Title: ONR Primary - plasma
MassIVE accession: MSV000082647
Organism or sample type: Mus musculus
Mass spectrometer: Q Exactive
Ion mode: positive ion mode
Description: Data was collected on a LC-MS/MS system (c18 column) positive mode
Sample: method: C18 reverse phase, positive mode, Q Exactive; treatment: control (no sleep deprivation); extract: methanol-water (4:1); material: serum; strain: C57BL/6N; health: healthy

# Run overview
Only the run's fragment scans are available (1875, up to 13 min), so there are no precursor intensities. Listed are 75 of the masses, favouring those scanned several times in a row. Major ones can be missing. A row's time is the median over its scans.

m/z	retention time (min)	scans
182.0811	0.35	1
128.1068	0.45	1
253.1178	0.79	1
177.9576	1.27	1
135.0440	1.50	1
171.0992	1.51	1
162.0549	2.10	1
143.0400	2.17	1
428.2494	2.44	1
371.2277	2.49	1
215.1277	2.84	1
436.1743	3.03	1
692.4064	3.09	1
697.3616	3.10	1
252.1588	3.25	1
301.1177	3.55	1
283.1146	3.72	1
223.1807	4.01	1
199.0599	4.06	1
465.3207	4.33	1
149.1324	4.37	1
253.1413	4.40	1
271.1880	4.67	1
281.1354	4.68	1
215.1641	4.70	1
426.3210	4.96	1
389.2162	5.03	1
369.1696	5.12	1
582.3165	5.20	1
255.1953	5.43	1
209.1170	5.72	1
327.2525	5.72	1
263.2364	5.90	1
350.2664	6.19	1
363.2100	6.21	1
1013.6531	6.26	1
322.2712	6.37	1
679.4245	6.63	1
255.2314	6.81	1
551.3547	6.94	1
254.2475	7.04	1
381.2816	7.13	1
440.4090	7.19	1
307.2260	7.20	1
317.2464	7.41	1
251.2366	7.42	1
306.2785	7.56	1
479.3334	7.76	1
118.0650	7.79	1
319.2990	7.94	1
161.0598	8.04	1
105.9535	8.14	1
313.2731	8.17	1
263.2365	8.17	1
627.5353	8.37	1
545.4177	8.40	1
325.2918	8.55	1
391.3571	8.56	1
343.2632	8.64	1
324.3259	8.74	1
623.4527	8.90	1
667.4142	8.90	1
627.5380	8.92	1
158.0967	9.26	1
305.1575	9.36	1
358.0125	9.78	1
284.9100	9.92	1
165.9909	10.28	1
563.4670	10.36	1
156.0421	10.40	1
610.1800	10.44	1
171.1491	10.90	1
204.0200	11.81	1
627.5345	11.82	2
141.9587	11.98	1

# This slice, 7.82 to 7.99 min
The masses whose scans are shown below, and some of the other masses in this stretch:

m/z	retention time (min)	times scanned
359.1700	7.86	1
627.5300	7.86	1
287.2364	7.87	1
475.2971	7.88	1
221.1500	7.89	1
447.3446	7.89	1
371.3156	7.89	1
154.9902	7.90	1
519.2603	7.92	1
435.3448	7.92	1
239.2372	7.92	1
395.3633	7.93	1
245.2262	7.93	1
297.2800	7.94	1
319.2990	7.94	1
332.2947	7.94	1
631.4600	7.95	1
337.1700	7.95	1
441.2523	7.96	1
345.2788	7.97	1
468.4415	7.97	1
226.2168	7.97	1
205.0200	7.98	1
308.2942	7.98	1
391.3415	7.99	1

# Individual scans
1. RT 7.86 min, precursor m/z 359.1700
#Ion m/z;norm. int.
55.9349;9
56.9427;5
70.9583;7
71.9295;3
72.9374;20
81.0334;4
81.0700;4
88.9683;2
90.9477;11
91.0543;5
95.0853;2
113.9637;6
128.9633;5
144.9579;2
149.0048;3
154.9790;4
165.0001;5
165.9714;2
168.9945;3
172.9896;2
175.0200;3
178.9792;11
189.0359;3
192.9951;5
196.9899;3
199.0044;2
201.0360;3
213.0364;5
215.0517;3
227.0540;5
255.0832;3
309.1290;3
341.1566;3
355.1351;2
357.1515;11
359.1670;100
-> Probably not a sample metabolite as such: iron adduct ion, FeC17H35O2S+.

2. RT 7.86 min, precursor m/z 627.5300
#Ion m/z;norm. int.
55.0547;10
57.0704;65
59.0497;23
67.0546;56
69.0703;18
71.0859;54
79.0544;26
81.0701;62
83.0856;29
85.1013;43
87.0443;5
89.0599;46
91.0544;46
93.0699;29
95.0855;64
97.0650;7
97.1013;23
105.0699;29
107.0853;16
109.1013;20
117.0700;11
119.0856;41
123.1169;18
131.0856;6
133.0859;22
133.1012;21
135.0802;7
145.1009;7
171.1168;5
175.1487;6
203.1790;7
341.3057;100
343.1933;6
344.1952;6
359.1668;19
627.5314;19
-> Best ion formula, uncertain: C36H71N2O6+. The call may need more than this one scan.
Assigned peaks: m/z 627.5314 C36H71N2O6+ precursor; m/z 341.3057 C21H41O3+; m/z 203.1790 C15H23+; m/z 175.1487 C13H19+; m/z 171.1168 C13H15+; m/z 145.1009 C11H13+; m/z 135.0802 C9H11O+; m/z 133.1012 C10H13+; m/z 131.0856 C10H11+; m/z 123.1169 C9H15+; m/z 119.0856 C9H11+; m/z 117.0700 C9H9+; m/z 109.1013 C8H13+; m/z 107.0853 C8H11+; m/z 105.0699 C8H9+; m/z 97.1013 C7H13+; m/z 97.0650 C6H9O+; m/z 95.0855 C7H11+; m/z 93.0699 C7H9+; m/z 91.0544 C7H7+; m/z 87.0443 C4H7O2+; m/z 85.1013 C6H13+; m/z 83.0856 C6H11+; m/z 81.0701 C6H9+; m/z 79.0544 C6H7+; m/z 71.0859 C5H11+; m/z 69.0703 C5H9+; m/z 67.0546 C5H7+; m/z 59.0497 C3H7O+; m/z 57.0704 C4H9+; m/z 55.0547 C4H7+

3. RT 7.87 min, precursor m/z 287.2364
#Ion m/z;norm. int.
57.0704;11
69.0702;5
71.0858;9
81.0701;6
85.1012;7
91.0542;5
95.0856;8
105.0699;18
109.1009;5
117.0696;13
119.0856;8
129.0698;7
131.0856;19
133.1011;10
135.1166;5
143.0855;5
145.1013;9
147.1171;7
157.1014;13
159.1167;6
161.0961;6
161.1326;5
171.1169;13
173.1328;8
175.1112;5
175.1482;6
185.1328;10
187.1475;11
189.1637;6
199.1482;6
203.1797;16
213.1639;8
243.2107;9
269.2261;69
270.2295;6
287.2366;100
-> C20H31O+; most likely C20H32O2 as [M+H-H2O]+. No structure assigned.
Assigned peaks: m/z 287.2366 C20H31O+ precursor; m/z 269.2261 C20H29+ (loss of H2O); m/z 243.2107 C18H27+ (loss of C2H4O); m/z 213.1639 C16H21+ (loss of C4H10O); m/z 203.1797 C15H23+ (loss of C5H8O); m/z 199.1482 C15H19+ (loss of C5H12O); m/z 189.1637 C14H21+ (loss of C6H10O); m/z 187.1475 C14H19+; m/z 185.1328 C14H17+; m/z 175.1482 C13H19+; m/z 175.1112 C12H15O+; m/z 173.1328 C13H17+; m/z 171.1169 C13H15+; m/z 161.1326 C12H17+; m/z 161.0961 C11H13O+; m/z 159.1167 C12H15+; m/z 157.1014 C12H13+; m/z 147.1171 C11H15+; m/z 145.1013 C11H13+; m/z 143.0855 C11H11+; m/z 135.1166 C10H15+; m/z 133.1011 C10H13+; m/z 131.0856 C10H11+; m/z 129.0698 C10H9+; m/z 119.0856 C9H11+; m/z 117.0696 C9H9+; m/z 109.1009 C8H13+; m/z 105.0699 C8H9+; m/z 95.0856 C7H11+; m/z 91.0542 C7H7+; m/z 85.1012 C6H13+; m/z 81.0701 C6H9+; m/z 71.0858 C5H11+; m/z 69.0702 C5H9+; m/z 57.0704 C4H9+

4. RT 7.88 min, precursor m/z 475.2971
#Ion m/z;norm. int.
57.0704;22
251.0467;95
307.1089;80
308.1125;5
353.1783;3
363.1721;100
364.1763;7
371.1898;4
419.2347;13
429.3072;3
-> C28H44O4P+; most likely C28H43O4P as [M+H]+. No structure assigned. Class: Organic phosphoric acids and derivatives.
Assigned peaks: m/z 419.2347 C24H36O4P+ (loss of C4H8); m/z 363.1721 C20H28O4P+; m/z 307.1089 C16H20O4P+; m/z 251.0467 C12H12O4P+; m/z 57.0704 C4H9+

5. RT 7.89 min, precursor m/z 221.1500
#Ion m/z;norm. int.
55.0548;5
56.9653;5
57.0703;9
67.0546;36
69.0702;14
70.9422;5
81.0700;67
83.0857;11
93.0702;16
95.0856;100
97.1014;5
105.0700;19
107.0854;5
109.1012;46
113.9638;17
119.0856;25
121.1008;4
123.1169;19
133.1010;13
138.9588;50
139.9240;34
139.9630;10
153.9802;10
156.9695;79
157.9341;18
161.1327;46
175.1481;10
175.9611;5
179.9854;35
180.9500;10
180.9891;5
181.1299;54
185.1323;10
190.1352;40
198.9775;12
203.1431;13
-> Small ions: 123.1169 C9H15+, 109.1012 C8H13+, 95.0856 C7H11+, 83.0857 C6H11+, 81.0700 C6H9+, 69.0702 C5H9+, 67.0546 C5H7+, 57.0703 C4H9+, 55.0548 C4H7+. No confident formula. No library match.

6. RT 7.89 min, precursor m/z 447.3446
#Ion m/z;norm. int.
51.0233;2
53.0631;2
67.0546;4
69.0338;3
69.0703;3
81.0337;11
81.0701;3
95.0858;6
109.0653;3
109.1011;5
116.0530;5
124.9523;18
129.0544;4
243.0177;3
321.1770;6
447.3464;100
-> Small ions: 129.0544 C6H9O3+, 109.1011 C8H13+, 109.0653 C7H9O+, 95.0858 C7H11+, 81.0701 C6H9+, 81.0337 C5H5O+, 69.0703 C5H9+, 69.0338 C4H5O+, 67.0546 C5H7+, 51.0233 C4H3+. No confident formula. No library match.

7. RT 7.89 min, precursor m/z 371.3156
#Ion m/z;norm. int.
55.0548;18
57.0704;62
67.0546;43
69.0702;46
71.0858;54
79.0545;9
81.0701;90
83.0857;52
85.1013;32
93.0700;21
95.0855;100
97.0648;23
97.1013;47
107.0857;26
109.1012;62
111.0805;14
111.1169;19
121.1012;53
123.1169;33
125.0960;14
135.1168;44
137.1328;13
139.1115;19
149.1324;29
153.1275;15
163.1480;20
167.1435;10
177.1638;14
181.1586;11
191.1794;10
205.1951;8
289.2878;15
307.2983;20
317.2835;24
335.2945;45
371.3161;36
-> Likely Docosanedioate, O=C(O)CCCCCCCCCCCCCCCCCCCCC(=O)O or a close isomer (C22H42O4, [M+H]+). Class: Fatty Acyls.
Assigned peaks: m/z 371.3161 C22H43O4+ precursor; m/z 335.2945 C22H39O2+ (loss of 2 H2O); m/z 317.2835 C22H37O+ (loss of 3 H2O); m/z 307.2983 C21H39O+ (loss of CH2O2 + H2O); m/z 289.2878 C21H37+; m/z 191.1794 C14H23+; m/z 181.1586 C12H21O+; m/z 177.1638 C13H21+; m/z 167.1435 C11H19O+; m/z 163.1480 C12H19+; m/z 153.1275 C10H17O+; m/z 149.1324 C11H17+; m/z 139.1115 C9H15O+; m/z 137.1328 C10H17+; m/z 135.1168 C10H15+; m/z 125.0960 C8H13O+; m/z 123.1169 C9H15+; m/z 121.1012 C9H13+; m/z 111.1169 C8H15+; m/z 111.0805 C7H11O+; m/z 109.1012 C8H13+; m/z 107.0857 C8H11+; m/z 97.1013 C7H13+; m/z 97.0648 C6H9O+; m/z 95.0855 C7H11+; m/z 93.0700 C7H9+; m/z 85.1013 C6H13+; m/z 83.0857 C6H11+; m/z 81.0701 C6H9+; m/z 79.0545 C6H7+; m/z 71.0858 C5H11+; m/z 69.0702 C5H9+; m/z 67.0546 C5H7+; m/z 57.0704 C4H9+; m/z 55.0548 C4H7+

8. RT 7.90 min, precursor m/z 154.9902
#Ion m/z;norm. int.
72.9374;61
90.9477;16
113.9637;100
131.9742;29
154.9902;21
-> Reads as inorganic or metal-containing ion.

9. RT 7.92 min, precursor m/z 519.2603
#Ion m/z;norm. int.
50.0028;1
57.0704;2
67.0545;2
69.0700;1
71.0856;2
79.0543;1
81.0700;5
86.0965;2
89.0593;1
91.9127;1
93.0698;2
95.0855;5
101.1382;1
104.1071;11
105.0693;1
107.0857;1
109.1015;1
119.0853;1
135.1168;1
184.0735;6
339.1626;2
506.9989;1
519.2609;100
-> Appears at about the same time as scan 4, and the two masses fit one molecule, C28H43O4P, as [M+H]+ there and [M+2Na-H]+ here. Going by this scan only: Small ions: 135.1168 C10H15+, 119.0853 C9H11+, 109.1015 C8H13+, 107.0857 C8H11+, 105.0693 C8H9+, 104.1071 C5H14NO+, 95.0855 C7H11+, 93.0698 C7H9+, 89.0593 C4H9O2+, 86.0965 C5H12N+, 81.0700 C6H9+, 79.0543 C6H7+, 71.0856 C5H11+, 69.0700 C5H9+, 67.0545 C5H7+, 57.0704 C4H9+. No confident formula. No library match.

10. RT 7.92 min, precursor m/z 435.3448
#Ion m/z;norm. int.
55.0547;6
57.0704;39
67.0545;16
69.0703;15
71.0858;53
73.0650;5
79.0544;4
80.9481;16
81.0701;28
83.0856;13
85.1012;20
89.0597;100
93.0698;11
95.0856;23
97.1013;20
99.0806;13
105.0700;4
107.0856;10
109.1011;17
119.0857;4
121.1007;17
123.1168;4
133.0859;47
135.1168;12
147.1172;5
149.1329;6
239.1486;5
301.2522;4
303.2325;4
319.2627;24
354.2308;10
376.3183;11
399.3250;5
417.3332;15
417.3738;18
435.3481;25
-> Best ion formula, uncertain: C27H47O4+.
Assigned peaks: m/z 435.3481 C27H47O4+ precursor; m/z 399.3250 C27H43O2+ (loss of 2 H2O); m/z 319.2627 C21H35O2+; m/z 303.2325 C20H31O2+; m/z 301.2522 C21H33O+; m/z 149.1329 C11H17+; m/z 147.1172 C11H15+; m/z 135.1168 C10H15+; m/z 123.1168 C9H15+; m/z 121.1007 C9H13+; m/z 119.0857 C9H11+; m/z 109.1011 C8H13+; m/z 107.0856 C8H11+; m/z 99.0806 C6H11O+; m/z 97.1013 C7H13+; m/z 95.0856 C7H11+; m/z 93.0698 C7H9+; m/z 85.1012 C6H13+; m/z 83.0856 C6H11+; m/z 81.0701 C6H9+; m/z 73.0650 C4H9O+; m/z 71.0858 C5H11+; m/z 69.0703 C5H9+; m/z 67.0545 C5H7+; m/z 57.0704 C4H9+; m/z 55.0547 C4H7+

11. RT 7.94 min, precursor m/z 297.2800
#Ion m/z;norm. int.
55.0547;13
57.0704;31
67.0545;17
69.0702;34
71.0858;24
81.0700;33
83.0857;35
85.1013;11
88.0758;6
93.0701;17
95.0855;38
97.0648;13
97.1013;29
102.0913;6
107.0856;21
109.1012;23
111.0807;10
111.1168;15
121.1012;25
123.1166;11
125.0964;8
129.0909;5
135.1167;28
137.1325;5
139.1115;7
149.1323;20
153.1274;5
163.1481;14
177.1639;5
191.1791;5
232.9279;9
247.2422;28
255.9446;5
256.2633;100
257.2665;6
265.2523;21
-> The ion is C19H37O2+.
Assigned peaks: m/z 265.2523 C18H33O+ (loss of CH4O); m/z 247.2422 C18H31+; m/z 163.1481 C12H19+; m/z 153.1274 C10H17O+; m/z 149.1323 C11H17+; m/z 139.1115 C9H15O+; m/z 137.1325 C10H17+; m/z 135.1167 C10H15+; m/z 129.0909 C7H13O2+; m/z 125.0964 C8H13O+; m/z 123.1166 C9H15+; m/z 121.1012 C9H13+; m/z 111.1168 C8H15+; m/z 111.0807 C7H11O+; m/z 109.1012 C8H13+; m/z 107.0856 C8H11+; m/z 97.1013 C7H13+; m/z 97.0648 C6H9O+; m/z 95.0855 C7H11+; m/z 93.0701 C7H9+; m/z 85.1013 C6H13+; m/z 83.0857 C6H11+; m/z 81.0700 C6H9+; m/z 71.0858 C5H11+; m/z 69.0702 C5H9+; m/z 67.0545 C5H7+; m/z 57.0704 C4H9+; m/z 55.0547 C4H7+

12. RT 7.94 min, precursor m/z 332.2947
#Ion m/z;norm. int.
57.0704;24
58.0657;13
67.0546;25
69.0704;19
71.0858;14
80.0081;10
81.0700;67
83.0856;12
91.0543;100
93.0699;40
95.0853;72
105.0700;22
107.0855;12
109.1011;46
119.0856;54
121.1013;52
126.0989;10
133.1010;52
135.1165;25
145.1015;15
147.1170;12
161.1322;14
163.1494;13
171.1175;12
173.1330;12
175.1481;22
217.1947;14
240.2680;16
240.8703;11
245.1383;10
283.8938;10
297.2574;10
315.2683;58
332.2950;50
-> Probably FA 22:4 amide, C22H37NO, as [M+H]+.
Assigned peaks: m/z 332.2950 C22H38NO+ precursor; m/z 315.2683 C22H35O+ (loss of NH3); m/z 297.2574 C22H33+ (loss of H2O + NH3); m/z 240.2680 C16H34N+ (loss of C6H4O); m/z 217.1947 C16H25+; m/z 175.1481 C13H19+; m/z 173.1330 C13H17+; m/z 171.1175 C13H15+; m/z 161.1322 C12H17+; m/z 147.1170 C11H15+; m/z 145.1015 C11H13+; m/z 135.1165 C10H15+; m/z 133.1010 C10H13+; m/z 121.1013 C9H13+; m/z 119.0856 C9H11+; m/z 109.1011 C8H13+; m/z 107.0855 C8H11+; m/z 105.0700 C8H9+; m/z 95.0853 C7H11+; m/z 93.0699 C7H9+; m/z 91.0543 C7H7+; m/z 83.0856 C6H11+; m/z 81.0700 C6H9+; m/z 71.0858 C5H11+; m/z 69.0704 C5H9+; m/z 67.0546 C5H7+; m/z 58.0657 C3H8N+; m/z 57.0704 C4H9+

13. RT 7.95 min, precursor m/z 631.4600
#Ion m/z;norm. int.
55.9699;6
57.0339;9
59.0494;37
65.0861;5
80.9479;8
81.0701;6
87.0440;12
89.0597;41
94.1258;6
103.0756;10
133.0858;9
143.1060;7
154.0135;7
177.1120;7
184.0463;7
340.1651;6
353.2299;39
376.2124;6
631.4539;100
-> Small ions: 154.0135 C6H4NO4+, 133.0858 C6H13O3+, 103.0756 C5H11O2+, 89.0597 C4H9O2+, 87.0440 C4H7O2+, 81.0701 C6H9+, 59.0494 C3H7O+, 57.0339 C3H5O+. No confident formula. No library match.

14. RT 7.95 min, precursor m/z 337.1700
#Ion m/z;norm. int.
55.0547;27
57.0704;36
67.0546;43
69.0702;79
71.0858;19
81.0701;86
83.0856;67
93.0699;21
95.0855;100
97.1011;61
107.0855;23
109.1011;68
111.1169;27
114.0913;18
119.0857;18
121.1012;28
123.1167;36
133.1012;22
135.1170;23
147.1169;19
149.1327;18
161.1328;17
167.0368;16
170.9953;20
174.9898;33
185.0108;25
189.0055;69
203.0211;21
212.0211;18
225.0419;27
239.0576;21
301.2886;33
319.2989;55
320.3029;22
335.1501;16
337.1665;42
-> Small ions: 161.1328 C12H17+, 147.1169 C11H15+, 135.1170 C10H15+, 133.1012 C10H13+, 123.1167 C9H15+, 121.1012 C9H13+, 119.0857 C9H11+, 114.0913 C6H12NO+, 111.1169 C8H15+, 109.1011 C8H13+, 107.0855 C8H11+, 97.1011 C7H13+, 95.0855 C7H11+, 93.0699 C7H9+, 83.0856 C6H11+, 81.0701 C6H9+, 71.0858 C5H11+, 69.0702 C5H9+, 67.0546 C5H7+, 57.0704 C4H9+, 55.0547 C4H7+. No confident formula. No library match.

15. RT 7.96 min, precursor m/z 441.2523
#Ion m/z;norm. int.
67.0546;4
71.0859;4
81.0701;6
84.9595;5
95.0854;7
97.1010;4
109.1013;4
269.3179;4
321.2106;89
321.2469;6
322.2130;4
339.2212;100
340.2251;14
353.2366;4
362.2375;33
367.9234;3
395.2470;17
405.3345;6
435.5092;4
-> Losses from the precursor: CH2O2 to 395.2470. Small ions: 95.0854 C7H11+, 81.0701 C6H9+. Candidate ion formulas, none certain: C21H37N4O4S+ 0.47. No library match.

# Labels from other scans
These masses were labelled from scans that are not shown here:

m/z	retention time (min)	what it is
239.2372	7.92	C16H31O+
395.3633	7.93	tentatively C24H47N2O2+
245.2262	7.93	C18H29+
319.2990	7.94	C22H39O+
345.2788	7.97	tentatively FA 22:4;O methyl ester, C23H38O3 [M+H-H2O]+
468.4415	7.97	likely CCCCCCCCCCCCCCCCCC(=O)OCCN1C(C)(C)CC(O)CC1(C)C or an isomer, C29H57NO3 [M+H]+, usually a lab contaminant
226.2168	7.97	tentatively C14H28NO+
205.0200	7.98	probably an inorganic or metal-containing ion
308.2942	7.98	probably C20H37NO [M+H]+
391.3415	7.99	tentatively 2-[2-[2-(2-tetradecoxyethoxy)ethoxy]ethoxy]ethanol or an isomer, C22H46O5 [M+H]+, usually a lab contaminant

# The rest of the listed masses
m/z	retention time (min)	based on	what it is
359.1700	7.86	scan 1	probably an iron adduct ion
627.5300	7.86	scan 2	tentatively C36H71N2O6+
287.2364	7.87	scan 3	probably C20H32O2 [M+H-H2O]+
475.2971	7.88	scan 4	probably C28H43O4P [M+H]+
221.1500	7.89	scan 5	unassigned
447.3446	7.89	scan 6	unassigned
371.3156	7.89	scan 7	likely Docosanedioate or an isomer, C22H42O4 [M+H]+
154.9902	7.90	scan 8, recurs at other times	probably an inorganic or metal-containing ion (perhaps background, or a peak's tail)
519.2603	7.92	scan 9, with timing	probably [M+2Na-H]+ of the molecule that gives 475.2971 (C28H43O4P)
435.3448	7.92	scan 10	tentatively C27H47O4+
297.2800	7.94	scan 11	C19H37O2+
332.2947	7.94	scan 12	likely FA 22:4 amide, C22H37NO [M+H]+
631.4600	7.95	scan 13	unassigned
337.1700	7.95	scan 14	unassigned
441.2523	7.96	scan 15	unassigned

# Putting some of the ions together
- At 7.88 min, 2 masses probably come from one molecule, C28H43O4P: 475.2971 [M+H]+ and 519.2603 [M+2Na-H]+.